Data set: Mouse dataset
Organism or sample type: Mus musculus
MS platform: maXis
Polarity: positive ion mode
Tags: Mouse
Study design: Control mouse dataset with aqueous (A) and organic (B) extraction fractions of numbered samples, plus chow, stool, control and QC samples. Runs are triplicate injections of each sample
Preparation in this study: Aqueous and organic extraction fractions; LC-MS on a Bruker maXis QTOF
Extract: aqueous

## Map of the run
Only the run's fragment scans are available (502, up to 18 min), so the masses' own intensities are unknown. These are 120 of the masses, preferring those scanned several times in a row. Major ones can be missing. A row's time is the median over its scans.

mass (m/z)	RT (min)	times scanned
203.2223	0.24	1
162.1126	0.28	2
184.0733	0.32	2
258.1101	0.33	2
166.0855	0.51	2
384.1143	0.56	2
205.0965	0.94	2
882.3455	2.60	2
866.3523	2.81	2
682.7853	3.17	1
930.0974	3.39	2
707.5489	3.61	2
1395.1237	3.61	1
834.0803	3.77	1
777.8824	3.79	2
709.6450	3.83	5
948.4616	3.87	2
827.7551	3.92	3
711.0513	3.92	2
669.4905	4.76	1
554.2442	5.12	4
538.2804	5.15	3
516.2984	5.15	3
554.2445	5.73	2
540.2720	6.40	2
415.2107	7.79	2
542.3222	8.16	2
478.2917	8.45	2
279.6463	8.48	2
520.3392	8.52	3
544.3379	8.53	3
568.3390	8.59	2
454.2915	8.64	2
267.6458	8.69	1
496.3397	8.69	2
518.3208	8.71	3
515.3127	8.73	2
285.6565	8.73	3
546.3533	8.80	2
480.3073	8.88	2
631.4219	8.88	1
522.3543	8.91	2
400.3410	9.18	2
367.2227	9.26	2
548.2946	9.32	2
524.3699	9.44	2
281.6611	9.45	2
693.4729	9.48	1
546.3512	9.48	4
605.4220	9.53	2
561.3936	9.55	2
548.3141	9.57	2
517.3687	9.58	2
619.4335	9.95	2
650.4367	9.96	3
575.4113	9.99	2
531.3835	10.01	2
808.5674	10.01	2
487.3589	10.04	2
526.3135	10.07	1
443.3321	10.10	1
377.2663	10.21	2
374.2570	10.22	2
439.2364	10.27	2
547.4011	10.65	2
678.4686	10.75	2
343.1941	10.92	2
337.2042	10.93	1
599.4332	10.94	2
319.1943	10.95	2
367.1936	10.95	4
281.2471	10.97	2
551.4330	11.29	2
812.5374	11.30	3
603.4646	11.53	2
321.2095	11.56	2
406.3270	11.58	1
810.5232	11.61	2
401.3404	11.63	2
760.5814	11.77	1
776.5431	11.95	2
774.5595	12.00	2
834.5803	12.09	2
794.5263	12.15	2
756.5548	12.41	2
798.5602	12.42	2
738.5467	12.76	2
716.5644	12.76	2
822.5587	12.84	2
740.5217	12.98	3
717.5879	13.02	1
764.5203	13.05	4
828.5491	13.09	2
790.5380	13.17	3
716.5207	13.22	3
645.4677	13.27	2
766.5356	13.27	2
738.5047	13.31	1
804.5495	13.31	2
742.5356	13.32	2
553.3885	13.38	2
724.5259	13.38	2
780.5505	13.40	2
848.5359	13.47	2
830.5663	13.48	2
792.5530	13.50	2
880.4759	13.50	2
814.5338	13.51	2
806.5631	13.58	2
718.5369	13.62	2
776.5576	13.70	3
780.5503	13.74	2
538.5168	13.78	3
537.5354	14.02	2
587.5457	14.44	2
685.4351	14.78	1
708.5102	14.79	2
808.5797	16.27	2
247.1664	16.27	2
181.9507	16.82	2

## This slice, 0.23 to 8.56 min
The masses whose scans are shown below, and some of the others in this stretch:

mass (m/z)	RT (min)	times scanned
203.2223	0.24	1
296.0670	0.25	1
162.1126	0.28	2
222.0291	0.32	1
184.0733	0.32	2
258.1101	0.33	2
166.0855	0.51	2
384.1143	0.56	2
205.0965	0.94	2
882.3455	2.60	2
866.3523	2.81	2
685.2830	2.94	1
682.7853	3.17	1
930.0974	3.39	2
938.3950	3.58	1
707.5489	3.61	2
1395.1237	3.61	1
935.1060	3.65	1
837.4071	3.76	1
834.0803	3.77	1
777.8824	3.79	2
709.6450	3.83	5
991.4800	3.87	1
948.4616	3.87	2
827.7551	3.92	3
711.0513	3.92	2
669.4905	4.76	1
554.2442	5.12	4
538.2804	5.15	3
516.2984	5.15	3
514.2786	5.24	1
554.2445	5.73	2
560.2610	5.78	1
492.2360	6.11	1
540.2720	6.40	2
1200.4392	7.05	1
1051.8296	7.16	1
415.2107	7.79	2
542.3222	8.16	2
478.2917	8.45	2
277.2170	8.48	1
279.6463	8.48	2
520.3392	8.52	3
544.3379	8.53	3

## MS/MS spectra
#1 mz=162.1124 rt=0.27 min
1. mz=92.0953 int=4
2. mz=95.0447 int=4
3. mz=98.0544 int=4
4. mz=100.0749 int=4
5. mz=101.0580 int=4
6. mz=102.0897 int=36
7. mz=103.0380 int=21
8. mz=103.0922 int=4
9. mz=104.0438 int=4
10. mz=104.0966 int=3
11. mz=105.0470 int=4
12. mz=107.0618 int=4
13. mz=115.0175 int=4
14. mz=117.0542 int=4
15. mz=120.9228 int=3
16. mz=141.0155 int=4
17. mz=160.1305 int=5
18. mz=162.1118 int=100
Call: The ion is C7H16NO3+.
Peak assignments: 100.0749 = C5H10NO+; 102.0897 = C5H12NO+; 103.0380 = C4H7O3+; 117.0542 = C5H9O3+; 162.1118 = C7H16NO3+ (precursor)

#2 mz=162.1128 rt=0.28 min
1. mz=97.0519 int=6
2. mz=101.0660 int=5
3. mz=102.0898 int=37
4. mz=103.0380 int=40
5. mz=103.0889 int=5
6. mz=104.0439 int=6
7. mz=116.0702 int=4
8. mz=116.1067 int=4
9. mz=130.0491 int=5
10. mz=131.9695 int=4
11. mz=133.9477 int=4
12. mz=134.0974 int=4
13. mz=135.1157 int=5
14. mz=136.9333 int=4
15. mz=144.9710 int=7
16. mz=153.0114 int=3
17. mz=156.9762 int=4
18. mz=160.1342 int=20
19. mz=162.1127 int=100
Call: The ion is C7H16NO3+.
Peak assignments: 102.0898 = C5H12NO+; 103.0380 = C4H7O3+; 116.0702 = C5H10NO2+; 116.1067 = C6H14NO+; 162.1127 = C7H16NO3+ (precursor)

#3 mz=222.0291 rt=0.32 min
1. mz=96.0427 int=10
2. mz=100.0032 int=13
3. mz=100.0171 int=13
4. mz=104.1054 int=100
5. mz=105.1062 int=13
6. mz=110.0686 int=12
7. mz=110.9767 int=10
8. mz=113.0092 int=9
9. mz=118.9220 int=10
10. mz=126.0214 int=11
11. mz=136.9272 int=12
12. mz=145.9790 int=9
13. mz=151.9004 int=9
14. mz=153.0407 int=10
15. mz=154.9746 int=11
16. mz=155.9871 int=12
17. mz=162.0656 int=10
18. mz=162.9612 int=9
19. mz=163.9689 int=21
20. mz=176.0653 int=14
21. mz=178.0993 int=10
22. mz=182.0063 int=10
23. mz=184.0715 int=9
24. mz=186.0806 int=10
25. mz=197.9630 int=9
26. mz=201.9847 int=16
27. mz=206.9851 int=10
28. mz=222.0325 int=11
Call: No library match. Formula: undetermined. Low-mass fragments fit 100.0032 C3H2NO3+.

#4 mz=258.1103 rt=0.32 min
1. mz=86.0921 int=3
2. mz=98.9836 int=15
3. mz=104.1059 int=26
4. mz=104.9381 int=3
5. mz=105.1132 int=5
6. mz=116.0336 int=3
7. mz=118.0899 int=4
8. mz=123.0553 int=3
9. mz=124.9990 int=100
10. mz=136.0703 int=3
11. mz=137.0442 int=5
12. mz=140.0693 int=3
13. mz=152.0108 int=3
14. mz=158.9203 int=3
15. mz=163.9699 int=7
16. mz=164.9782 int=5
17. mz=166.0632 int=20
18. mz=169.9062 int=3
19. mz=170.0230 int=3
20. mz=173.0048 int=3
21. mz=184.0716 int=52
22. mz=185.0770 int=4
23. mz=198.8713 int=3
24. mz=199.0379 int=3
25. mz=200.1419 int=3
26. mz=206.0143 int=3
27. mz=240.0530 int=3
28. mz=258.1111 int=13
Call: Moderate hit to Glycero-3-phosphocholine, C[N+](C)(C)CCOP(=O)([O-])OCC(O)CO; C8H20NO6P as [M+H]+. The formula is firmer than the structure.
Peak assignments: 98.9836 = H4O4P+; 104.1059 = C5H14NO+; 124.9990 = C2H6O4P+; 166.0632 = C5H13NO3P+; 258.1111 = C8H21NO6P+ (precursor)

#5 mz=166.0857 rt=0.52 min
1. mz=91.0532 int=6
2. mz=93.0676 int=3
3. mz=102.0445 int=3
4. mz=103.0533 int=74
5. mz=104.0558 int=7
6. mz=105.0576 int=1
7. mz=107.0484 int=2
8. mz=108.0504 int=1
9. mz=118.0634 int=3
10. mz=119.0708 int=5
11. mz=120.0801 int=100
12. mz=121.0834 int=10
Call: [M+H]+, C9H11NO2, NC(Cc1ccccc1)C(=O)O, Phenylalanine [level 2].
Peak assignments: 91.0532 = C7H7+ benzyl/tropylium; 103.0533 = C8H7+; 107.0484 = C7H7O+; 120.0801 = C8H10N+ phenylalanine immonium

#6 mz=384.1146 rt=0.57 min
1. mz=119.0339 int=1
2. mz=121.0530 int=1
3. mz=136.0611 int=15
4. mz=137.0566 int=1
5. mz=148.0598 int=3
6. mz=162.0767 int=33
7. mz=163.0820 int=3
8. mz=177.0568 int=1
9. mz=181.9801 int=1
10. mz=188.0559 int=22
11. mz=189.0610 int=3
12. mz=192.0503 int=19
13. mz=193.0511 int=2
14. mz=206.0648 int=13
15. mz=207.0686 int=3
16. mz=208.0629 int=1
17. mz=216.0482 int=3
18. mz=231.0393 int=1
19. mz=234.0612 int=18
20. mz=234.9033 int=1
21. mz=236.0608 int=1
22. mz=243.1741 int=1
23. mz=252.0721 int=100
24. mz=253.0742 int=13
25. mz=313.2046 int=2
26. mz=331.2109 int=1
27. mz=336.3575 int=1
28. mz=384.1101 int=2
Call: Level 2: S-N6-succinyladenosine | C14H17N5O8 | [M+H]+ | O=C(O)CC(Nc1ncnc2c1ncn2C1OC(CO)C(O)C1O)C(=O)O.
Peak assignments: 148.0598 = C5H10NO4+; 206.0648 = C7H12NO6+; 252.0721 = C9H10N5O4+; 384.1101 = C14H18N5O8+ (precursor)

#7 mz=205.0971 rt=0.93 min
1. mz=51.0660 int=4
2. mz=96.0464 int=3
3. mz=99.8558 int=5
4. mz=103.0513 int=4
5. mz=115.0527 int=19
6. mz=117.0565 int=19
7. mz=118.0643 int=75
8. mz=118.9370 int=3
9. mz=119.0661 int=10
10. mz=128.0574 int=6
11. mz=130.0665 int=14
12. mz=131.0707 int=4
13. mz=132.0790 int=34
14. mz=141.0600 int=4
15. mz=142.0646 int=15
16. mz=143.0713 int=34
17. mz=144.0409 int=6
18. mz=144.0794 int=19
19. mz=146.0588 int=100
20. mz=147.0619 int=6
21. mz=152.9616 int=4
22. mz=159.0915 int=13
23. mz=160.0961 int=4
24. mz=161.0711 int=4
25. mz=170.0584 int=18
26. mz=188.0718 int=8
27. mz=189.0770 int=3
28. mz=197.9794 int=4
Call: Tryptophan, C11H12N2O2, [M+H]+, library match (level 2). SMILES NC(Cc1c[nH]c2ccccc12)C(=O)O A positional isomer or stereoisomer could give the same spectrum.
Peak assignments: 115.0527 = C9H7+; 117.0565 = C8H7N+•; 118.0643 = C8H8N+; 142.0646 = C10H8N+; 143.0713 = C10H9N+•; 144.0794 = C10H10N+; 146.0588 = C9H8NO+; 159.0915 = C10H11N2+ tryptophan immonium; 170.0584 = C11H8NO+

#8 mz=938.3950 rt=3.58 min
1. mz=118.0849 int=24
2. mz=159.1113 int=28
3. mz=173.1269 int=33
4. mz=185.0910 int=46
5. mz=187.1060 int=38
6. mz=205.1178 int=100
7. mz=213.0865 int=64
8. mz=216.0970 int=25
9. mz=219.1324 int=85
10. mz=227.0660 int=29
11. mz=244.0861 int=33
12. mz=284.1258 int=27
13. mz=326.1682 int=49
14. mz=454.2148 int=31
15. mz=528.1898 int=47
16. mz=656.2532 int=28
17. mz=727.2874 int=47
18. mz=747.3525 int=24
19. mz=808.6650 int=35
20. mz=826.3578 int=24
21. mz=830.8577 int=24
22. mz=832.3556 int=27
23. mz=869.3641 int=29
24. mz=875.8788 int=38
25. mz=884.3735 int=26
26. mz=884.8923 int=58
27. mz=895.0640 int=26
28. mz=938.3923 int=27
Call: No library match. Formula: undetermined. Low-mass fragments fit 118.0849 C5H12NO2+.

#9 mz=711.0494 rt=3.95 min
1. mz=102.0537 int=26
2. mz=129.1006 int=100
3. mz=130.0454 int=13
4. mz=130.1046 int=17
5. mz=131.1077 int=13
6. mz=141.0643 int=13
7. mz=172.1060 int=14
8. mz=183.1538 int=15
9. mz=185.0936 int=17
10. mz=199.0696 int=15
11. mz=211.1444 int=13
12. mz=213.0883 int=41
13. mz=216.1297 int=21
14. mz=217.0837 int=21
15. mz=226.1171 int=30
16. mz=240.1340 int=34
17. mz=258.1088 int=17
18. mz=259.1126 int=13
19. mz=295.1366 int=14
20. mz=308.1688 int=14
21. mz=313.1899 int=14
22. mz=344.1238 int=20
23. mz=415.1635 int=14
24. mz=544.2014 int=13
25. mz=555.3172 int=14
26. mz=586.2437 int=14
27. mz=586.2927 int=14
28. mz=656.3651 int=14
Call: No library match. Formula: undetermined. Low-mass fragments fit 102.0537 C4H8NO2+.

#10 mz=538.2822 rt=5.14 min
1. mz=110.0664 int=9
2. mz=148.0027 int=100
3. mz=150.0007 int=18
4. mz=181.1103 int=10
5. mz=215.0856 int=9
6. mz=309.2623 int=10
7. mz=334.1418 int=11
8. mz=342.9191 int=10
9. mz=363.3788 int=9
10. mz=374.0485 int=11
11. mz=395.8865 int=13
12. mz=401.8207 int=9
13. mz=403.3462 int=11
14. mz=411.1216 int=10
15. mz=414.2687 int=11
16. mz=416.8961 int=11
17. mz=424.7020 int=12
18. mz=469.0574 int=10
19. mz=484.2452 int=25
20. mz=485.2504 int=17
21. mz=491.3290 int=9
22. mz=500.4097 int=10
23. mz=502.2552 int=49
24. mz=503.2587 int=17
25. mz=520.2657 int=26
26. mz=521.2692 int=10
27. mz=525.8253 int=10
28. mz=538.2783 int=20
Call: The ion is C26H45NNaO7S+. Class: Steroids and steroid derivatives.
Peak assignments: 181.1103 = C10H15NO2+•; 334.1418 = C16H25NNaO3S+; 414.2687 = C22H40NO4S+; 485.2504 = C23H42NaO7S+; 520.2657 = C26H43NNaO6S+; 538.2783 = C26H45NNaO7S+ (precursor)

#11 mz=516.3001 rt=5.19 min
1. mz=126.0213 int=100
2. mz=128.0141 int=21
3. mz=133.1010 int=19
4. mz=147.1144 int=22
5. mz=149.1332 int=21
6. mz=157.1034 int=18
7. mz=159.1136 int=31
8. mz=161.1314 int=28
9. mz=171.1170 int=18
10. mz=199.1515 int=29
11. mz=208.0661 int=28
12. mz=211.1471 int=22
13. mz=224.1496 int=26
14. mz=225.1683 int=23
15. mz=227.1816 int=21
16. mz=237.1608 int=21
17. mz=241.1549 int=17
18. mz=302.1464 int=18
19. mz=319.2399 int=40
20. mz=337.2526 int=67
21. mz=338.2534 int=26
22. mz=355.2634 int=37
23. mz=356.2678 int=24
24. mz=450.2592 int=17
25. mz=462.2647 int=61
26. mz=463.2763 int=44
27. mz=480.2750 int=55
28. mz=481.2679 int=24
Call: The ion is C26H46NO7S+.
Peak assignments: 126.0213 = C2H8NO3S+; 133.1010 = C10H13+; 149.1332 = C11H17+; 157.1034 = C9H17S+; 161.1314 = C12H17+; 171.1170 = C13H15+; 199.1515 = C12H23S+; 211.1471 = C16H19+; 224.1496 = C9H22NO5+; 227.1816 = C14H27S+; 319.2399 = C24H31+; 356.2678 = C24H36O2+•; 462.2647 = C26H40NO4S+; 463.2763 = C26H41NO4S+•; 480.2750 = C26H42NO5S+

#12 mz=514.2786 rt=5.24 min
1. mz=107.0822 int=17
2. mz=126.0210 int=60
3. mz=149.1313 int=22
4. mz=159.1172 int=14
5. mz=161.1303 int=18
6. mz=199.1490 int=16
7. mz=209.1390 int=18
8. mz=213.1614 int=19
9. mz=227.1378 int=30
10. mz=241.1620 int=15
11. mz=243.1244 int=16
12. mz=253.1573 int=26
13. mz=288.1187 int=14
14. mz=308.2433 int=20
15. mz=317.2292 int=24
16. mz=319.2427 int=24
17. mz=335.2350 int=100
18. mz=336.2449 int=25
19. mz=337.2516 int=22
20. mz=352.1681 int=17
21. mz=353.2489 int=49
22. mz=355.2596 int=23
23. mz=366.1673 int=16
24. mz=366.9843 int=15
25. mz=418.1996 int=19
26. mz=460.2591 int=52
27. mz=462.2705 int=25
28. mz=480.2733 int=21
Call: Ion C26H44NO7S+, likely [M+H]+ of C26H43NO7S; structure open. Class: Steroids and steroid derivatives. A better scan would help confirm this.
Peak assignments: 126.0210 = C2H8NO3S+; 149.1313 = C11H17+; 159.1172 = C12H15+; 199.1490 = C15H19+; 209.1390 = C9H21O5+; 213.1614 = C16H21+; 241.1620 = C14H25OS+; 243.1244 = C15H17NO2+•; 253.1573 = C18H21O+; 288.1187 = C13H20O7+•; 308.2433 = C15H34NO5+; 335.2350 = C24H31O+; 337.2516 = C24H33O+; 352.1681 = C19H28O4S+•; 355.2596 = C24H35O2+; 418.1996 = C20H34O7S+•

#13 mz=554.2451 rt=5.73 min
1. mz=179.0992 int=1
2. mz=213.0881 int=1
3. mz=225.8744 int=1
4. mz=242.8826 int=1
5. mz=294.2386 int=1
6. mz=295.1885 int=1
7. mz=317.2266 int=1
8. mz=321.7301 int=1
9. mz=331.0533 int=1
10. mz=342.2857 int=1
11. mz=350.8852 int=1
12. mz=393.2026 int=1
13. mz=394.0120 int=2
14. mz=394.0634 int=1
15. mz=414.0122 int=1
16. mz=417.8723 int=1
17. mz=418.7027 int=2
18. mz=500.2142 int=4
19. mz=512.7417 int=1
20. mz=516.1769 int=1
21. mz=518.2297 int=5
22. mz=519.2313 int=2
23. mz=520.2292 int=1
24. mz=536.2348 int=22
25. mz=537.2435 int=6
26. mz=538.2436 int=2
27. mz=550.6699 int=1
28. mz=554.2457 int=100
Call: Best formula C27H33FN7O3P as [M+H]+; not identified further.
Peak assignments: 331.0533 = C20H12O3P+; 554.2457 = C27H34FN7O3P+ (precursor)

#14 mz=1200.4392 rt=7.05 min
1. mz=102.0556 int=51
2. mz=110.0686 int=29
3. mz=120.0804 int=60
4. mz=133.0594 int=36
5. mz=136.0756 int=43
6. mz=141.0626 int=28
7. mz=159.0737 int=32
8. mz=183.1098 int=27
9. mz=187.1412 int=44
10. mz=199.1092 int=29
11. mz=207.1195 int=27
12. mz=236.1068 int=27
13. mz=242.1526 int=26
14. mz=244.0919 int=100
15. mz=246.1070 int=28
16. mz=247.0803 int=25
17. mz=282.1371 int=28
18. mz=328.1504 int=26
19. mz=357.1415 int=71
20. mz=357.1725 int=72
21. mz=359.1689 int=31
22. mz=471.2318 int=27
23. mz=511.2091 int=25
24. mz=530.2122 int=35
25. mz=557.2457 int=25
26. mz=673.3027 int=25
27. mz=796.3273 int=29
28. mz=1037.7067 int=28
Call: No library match. Formula: undetermined. Low-mass fragments fit 120.0804 C8H10N+, 102.0556 C4H8NO2+.

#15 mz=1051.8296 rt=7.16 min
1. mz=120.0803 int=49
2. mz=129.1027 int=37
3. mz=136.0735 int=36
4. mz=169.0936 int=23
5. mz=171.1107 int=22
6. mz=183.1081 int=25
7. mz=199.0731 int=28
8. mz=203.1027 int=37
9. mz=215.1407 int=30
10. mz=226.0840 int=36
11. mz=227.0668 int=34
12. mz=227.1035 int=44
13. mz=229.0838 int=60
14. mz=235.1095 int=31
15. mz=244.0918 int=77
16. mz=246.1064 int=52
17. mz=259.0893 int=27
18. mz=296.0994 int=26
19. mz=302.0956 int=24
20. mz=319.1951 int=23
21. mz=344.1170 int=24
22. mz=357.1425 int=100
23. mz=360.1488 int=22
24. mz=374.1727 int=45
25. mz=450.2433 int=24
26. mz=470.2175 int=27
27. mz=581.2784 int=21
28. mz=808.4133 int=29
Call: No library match. Formula: undetermined. Low-mass fragments fit 129.1027 C6H13N2O+, 120.0803 C8H10N+.

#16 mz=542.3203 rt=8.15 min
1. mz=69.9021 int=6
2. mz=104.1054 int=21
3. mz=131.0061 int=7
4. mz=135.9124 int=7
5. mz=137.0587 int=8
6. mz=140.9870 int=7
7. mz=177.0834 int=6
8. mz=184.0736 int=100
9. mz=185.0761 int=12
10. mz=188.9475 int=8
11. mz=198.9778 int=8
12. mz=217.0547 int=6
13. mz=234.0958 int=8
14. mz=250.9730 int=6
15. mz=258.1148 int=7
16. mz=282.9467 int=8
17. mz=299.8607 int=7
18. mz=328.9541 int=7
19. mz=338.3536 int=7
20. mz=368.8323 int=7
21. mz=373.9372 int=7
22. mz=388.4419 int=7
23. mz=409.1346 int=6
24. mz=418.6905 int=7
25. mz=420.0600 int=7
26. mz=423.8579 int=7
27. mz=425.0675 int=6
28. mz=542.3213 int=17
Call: lysophosphatidylcholine; LPC 20:5; C28H48NO7P; [M+H]+. Double-bond position and branching are not determined.
Peak assignments: 104.1054 = C5H14NO+; 137.0587 = C8H9O2+; 198.9778 = C7H4O5P+; 542.3213 = C28H49NO7P+ (precursor)

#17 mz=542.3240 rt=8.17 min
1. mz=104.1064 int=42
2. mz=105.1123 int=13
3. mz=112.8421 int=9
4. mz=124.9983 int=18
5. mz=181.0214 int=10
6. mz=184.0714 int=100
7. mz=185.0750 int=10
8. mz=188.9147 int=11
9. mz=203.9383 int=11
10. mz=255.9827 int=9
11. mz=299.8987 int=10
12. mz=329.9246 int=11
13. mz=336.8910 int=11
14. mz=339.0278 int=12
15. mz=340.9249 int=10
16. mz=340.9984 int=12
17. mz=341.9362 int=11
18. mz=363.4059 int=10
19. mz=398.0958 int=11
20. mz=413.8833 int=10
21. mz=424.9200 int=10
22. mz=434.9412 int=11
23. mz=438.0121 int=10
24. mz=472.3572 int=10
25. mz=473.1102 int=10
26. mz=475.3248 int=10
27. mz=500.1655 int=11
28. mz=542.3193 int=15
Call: Level 3: LPC 20:5 | C28H48NO7P | [M+H]+.
Peak assignments: 104.1064 = C5H14NO+; 124.9983 = C2H6O4P+; 542.3193 = C28H49NO7P+ (precursor)

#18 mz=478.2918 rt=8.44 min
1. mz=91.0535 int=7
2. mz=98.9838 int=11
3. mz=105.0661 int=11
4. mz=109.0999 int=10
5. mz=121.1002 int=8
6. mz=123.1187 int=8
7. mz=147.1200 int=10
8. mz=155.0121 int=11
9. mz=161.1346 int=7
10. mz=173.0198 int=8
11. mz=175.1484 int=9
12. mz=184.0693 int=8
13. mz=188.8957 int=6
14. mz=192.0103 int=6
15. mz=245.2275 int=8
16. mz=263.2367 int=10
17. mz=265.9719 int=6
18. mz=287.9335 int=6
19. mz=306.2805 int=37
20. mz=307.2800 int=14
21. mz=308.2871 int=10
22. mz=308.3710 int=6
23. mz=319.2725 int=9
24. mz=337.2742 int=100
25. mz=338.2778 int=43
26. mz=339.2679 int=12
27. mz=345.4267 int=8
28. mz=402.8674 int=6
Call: The ion is C23H45NO7P+.
Peak assignments: 91.0535 = C7H7+; 98.9838 = H4O4P+; 109.0999 = C8H13+; 121.1002 = C9H13+; 173.0198 = C3H10O6P+; 175.1484 = C13H19+; 263.2367 = C18H31O+; 306.2805 = C20H36NO+; 337.2742 = C21H37O3+

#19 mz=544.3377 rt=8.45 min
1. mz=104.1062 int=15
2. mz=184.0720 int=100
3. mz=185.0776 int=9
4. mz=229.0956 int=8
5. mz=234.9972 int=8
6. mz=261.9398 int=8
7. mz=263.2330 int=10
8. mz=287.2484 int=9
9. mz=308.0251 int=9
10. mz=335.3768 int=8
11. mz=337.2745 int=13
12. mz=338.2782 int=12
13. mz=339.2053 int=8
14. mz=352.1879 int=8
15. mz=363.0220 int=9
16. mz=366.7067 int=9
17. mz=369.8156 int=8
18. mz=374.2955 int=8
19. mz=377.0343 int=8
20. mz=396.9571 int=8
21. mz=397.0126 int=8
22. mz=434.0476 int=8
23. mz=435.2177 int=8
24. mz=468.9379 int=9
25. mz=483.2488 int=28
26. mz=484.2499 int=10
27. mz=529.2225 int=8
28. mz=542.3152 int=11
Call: Level 3: LPC 20:4 | C28H50NO7P | [M+H]+.
Peak assignments: 104.1062 = C5H14NO+; 337.2745 = C21H37O3+; 338.2782 = C17H41NO3P+; 339.2053 = C19H32O3P+; 352.1879 = C15H31NO6P+

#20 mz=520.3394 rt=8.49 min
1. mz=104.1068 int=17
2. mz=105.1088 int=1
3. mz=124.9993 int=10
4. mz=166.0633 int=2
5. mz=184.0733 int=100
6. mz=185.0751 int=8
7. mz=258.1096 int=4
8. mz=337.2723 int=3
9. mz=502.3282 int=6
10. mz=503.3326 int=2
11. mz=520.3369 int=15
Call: lysophosphatidylcholine; LPC 18:2; C26H50NO7P; [M+H]+.
Peak assignments: 104.1068 = C5H14NO+; 124.9993 = C2H6O4P+; 502.3282 = C26H49NO6P+; 520.3369 = C26H51NO7P+ (precursor)

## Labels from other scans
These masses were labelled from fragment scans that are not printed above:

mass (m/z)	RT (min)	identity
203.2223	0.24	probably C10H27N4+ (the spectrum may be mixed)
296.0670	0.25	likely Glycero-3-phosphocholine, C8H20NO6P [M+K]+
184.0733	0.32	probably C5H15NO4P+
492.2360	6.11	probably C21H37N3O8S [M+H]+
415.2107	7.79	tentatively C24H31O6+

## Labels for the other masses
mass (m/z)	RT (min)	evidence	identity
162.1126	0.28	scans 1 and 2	C7H16NO3+
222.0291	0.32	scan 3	not assigned
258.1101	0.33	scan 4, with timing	probably [M+H]+ of the molecule that gives 296.0670 (likely Glycero-3-phosphocholine)
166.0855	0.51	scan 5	putatively Phenylalanine, C9H11NO2 [M+H]+
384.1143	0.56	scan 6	putatively S-N6-succinyladenosine, C14H17N5O8 [M+H]+
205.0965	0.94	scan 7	putatively Tryptophan, C11H12N2O2 [M+H]+
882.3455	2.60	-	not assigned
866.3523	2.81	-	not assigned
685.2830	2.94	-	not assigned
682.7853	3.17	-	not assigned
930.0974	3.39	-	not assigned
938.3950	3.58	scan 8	not assigned
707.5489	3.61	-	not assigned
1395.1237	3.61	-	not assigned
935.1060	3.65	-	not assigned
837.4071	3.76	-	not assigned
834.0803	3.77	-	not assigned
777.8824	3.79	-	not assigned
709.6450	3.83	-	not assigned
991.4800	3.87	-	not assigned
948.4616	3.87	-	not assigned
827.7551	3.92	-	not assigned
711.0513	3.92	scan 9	not assigned
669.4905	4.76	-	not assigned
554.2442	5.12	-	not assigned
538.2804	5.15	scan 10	C26H45NNaO7S+
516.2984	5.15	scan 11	C26H46NO7S+
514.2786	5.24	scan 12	probably C26H43NO7S [M+H]+
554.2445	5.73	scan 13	probably C27H33FN7O3P [M+H]+
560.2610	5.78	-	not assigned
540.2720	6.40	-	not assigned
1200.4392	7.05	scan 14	not assigned
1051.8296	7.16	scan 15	not assigned
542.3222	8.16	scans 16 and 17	LPC 20:5, C28H48NO7P [M+H]+
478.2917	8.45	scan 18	C23H45NO7P+
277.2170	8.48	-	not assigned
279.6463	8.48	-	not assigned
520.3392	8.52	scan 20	LPC 18:2, C26H50NO7P [M+H]+
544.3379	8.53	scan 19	LPC 20:4, C28H50NO7P [M+H]+

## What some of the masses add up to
- At 0.25 min, 2 masses probably come from one molecule, likely Glycero-3-phosphocholine (C8H20NO6P): 296.0670 [M+K]+ and 258.1101 [M+H]+.